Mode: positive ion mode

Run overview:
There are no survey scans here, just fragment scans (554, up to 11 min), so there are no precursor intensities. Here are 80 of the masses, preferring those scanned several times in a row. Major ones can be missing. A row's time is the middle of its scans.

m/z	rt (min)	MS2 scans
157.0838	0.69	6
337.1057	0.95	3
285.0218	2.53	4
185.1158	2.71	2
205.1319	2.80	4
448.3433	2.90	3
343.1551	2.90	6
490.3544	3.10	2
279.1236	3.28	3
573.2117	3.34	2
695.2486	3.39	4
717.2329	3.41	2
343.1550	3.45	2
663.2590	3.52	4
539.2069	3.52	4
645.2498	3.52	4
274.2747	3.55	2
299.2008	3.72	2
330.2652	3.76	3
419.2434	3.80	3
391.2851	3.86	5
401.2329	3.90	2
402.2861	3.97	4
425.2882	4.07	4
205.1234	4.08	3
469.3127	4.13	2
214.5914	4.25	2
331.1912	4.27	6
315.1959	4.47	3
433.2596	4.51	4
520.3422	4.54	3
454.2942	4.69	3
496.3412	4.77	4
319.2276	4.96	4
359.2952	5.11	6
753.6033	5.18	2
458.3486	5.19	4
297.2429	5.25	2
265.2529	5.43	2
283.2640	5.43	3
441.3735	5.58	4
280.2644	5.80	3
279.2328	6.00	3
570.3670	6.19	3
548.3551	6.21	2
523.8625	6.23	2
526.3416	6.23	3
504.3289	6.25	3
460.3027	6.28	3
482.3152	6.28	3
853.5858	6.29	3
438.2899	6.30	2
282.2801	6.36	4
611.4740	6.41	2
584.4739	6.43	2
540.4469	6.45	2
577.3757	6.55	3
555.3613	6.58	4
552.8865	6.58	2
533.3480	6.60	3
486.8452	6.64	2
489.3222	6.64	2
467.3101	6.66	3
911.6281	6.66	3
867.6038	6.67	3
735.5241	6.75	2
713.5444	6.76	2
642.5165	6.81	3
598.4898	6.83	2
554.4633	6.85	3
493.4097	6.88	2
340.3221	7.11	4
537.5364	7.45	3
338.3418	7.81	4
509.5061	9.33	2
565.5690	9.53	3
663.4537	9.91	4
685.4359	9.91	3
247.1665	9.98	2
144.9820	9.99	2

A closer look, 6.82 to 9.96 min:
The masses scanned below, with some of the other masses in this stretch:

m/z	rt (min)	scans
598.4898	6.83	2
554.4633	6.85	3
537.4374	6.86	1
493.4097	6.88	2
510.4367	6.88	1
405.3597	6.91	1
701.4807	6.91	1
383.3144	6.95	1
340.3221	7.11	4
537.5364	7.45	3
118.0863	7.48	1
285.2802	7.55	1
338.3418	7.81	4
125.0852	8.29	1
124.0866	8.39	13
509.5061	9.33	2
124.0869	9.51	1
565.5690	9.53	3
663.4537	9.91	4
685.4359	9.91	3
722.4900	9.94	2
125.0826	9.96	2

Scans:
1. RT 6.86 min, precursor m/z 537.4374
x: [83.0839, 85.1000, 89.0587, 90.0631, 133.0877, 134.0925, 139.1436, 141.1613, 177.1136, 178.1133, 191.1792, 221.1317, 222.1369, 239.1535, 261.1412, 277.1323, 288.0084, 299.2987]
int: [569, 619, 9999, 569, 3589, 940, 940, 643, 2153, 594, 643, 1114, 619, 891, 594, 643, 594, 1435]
C29H61O8+; most likely C29H60O8 as [M+H]+. No structure assigned. A better scan would help confirm this.
Assigned peaks:
  191.1792 C14H23+
Candidates for C29H60O8 [M+H]+, with the chance of each:
  CCCCCCCCCCCCCCCOCCOCCOCCOCCOCCOCCOCCO 0.30
  CC(C)CCCC(C)CCCC(C)CCOCCOCCOCCOCCOCCOCCOCCO 0.03
  not listed 0.67

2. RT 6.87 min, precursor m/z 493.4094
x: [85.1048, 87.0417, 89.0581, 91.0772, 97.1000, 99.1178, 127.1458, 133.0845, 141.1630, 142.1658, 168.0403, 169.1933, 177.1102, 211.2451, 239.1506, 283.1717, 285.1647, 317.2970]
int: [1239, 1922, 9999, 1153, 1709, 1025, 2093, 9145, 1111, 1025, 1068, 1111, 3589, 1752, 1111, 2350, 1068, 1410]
Composition C27H57O7+; not identified further. A better scan would help confirm this. Much of the strong signal is not assigned to this ion.

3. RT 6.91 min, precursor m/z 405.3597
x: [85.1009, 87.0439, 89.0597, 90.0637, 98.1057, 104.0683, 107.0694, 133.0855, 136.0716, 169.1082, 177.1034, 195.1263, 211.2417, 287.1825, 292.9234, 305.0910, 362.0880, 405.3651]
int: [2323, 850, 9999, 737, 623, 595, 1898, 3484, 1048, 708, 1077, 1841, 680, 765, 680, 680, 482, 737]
C23H49O5+; most likely C23H48O5 as [M+H]+. No structure assigned. A better scan would help confirm this.
Assigned peaks:
  85.1009 C6H13+
  87.0439 C4H7O2+
  107.0694 C4H11O3+
  211.2417 C15H31+
Candidates for C23H48O5 [M+H]+, with the chance of each:
  2-[2-[2-(2-pentadecoxyethoxy)ethoxy]ethoxy]ethanol, CCCCCCCCCCCCCCCOCCOCCOCCOCCO 0.43
  CC(C)CCCC(C)CCCC(C)CCOCCOCCOCCOCCO 0.03
  not listed 0.54

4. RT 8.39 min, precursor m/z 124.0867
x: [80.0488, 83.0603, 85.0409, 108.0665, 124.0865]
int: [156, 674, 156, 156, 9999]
Composition C6H10N3+; not identified further.
Assigned peaks:
  80.0488 C5H6N+
  83.0603 C4H7N2+
  124.0865 C6H10N3+ precursor

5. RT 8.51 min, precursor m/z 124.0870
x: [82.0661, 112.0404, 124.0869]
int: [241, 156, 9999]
Composition C6H10N3+; not identified further.
Assigned peaks:
  82.0661 C5H8N+
  124.0869 C6H10N3+ precursor
Candidates for C6H9N3 [M+H]+, with the chance of each:
  2-amino-4,6-dimethylpyrimidine, Cc1cc(C)nc(N)n1 0.15
  benzene-1,3,5-triamine, Nc1cc(N)cc(N)c1 0.08
  not listed 0.77

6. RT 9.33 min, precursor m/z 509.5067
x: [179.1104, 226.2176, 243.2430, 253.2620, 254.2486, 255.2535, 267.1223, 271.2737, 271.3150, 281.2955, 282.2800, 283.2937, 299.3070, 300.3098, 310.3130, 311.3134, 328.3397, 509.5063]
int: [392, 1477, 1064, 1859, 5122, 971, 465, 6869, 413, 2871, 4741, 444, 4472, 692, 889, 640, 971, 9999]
C32H65N2O2+; most likely C32H64N2O2 as [M+H]+. No structure assigned. Likely class: Fatty Acyls.
Assigned peaks:
  226.2176 C14H28NO+
  243.2430 C14H31N2O+
  253.2620 C16H33N2+
  254.2486 C16H32NO+
  271.2737 C16H35N2O+
  281.2955 C18H37N2+
  282.2800 C18H36NO+
  299.3070 C18H39N2O+
  509.5063 C32H65N2O2+ precursor
Candidates for C32H64N2O2 [M+H]+, with the chance of each:
  N-[2-(tetradecanoylamino)ethyl]hexadecanamide, CCCCCCCCCCCCCCCC(=O)NCCNC(=O)CCCCCCCCCCCCC 0.50
  not listed 0.50

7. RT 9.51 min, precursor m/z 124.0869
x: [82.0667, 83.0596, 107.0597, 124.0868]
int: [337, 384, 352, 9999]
Composition C6H10N3+; not identified further. Likely class: Diazines.
Assigned peaks:
  83.0596 C4H7N2+
  107.0597 C6H7N2+
  124.0868 C6H10N3+ precursor

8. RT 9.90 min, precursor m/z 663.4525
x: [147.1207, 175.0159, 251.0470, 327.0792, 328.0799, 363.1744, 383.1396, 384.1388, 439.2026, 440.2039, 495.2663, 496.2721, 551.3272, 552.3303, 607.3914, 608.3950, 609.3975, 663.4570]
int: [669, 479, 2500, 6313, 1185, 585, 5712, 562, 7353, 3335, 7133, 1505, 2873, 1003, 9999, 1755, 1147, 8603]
Formula C42H63O4P, ion [M+H]+. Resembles Tris(2,4-di-tert-butylphenyl)phosphate (c1(OP(=O)(Oc2ccc(C(C)(C)C)cc2C(C)(C)C)Oc2ccc(C(C)(C)C)cc2C(C)(C)C)ccc(C(C)(C)C)cc1C(C)(C)C) but not peak for peak; possibly an isomer. Belongs to Organic phosphoric acids and derivatives.
Assigned peaks:
  383.1396 C22H24O4P+
  439.2026 C26H32O4P+
  495.2663 C30H40O4P+
  551.3272 C34H48O4P+
  607.3914 C38H56O4P+
  663.4570 C42H64O4P+ precursor

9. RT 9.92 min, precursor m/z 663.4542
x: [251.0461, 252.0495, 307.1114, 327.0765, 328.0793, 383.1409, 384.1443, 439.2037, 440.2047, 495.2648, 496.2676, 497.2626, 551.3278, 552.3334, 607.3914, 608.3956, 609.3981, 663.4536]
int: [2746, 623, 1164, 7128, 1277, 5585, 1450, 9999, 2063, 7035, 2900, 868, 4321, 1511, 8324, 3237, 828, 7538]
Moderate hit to Tris(2,4-di-tert-butylphenyl)phosphate, CC(C)(C)c1ccc(OP(=O)(Oc2ccc(C(C)(C)C)cc2C(C)(C)C)Oc2ccc(C(C)(C)C)cc2C(C)(C)C)c(C(C)(C)C)c1; C42H63O4P as [M+H]+. The formula is firmer than the structure. Belongs to Organic acids and derivatives > Organic phosphoric acids and derivatives.
Assigned peaks:
  327.0765 C18H16O4P+
  383.1409 C22H24O4P+
  439.2037 C26H32O4P+
  495.2648 C30H40O4P+
  551.3278 C34H48O4P+
  607.3914 C38H56O4P+
  663.4536 C42H64O4P+ precursor

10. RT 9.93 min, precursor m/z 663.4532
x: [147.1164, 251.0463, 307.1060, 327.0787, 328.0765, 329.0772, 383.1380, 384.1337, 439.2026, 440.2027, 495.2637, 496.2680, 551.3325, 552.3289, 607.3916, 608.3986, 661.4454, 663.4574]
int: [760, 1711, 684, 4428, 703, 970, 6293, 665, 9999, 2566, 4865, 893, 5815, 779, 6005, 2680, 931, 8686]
Tentative: Tris(2,4-di-tert-butylphenyl)phosphate (C42H63O4P, [M+H]+), O(c1ccc(C(C)(C)C)cc1C(C)(C)C)P(=O)(Oc1ccc(C(C)(C)C)cc1C(C)(C)C)Oc1ccc(C(C)(C)C)cc1C(C)(C)C, or a close isomer. Class: Organic acids and derivatives / Organic phosphoric acids and derivatives.
Assigned peaks:
  383.1380 C22H24O4P+
  439.2026 C26H32O4P+
  495.2637 C30H40O4P+
  607.3916 C38H56O4P+
  608.3986 C38H57O4P+•
  663.4574 C42H64O4P+ precursor

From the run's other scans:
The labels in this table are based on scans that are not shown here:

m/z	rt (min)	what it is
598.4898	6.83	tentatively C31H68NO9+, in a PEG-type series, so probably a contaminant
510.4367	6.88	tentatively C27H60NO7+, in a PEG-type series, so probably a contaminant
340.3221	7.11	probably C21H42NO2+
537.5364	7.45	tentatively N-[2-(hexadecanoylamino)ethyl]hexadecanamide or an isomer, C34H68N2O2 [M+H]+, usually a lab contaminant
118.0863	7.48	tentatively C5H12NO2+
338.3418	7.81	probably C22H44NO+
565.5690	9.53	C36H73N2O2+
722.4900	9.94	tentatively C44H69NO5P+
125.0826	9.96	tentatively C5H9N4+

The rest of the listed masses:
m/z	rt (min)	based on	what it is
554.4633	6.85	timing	probably [M+NH4]+ of the molecule that gives 537.4374 (C29H60O8)
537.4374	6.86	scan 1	probably C29H60O8 [M+H]+
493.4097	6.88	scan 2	probably C27H57O7+ (the spectrum may be mixed)
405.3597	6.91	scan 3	probably C23H48O5 [M+H]+
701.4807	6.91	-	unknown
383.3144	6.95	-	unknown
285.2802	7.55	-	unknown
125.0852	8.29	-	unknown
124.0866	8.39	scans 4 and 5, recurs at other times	C6H10N3+ (perhaps background, or a peak's tail)
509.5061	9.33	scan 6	probably C32H64N2O2 [M+H]+
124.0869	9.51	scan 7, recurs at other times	C6H10N3+ (perhaps background, or a peak's tail)
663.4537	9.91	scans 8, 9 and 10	tentatively Tris(2,4-di-tert-butylphenyl)phosphate or an isomer, C42H63O4P [M+H]+, usually a lab contaminant
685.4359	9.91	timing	probably [M+Na]+ of the molecule that gives 663.4537 (tentatively Tris(2,4-di-tert-butylphenyl)phosphate or an isomer), usually a lab contaminant

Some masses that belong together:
- At 6.86 min, 2 masses probably come from one molecule, C29H60O8: 537.4374 [M+H]+ and 554.4633 [M+NH4]+.
- At 9.91 min, 2 masses probably come from one molecule, tentatively Tris(2,4-di-tert-butylphenyl)phosphate or an isomer (C42H63O4P), usually a lab contaminant: 663.4537 [M+H]+ and 685.4359 [M+Na]+.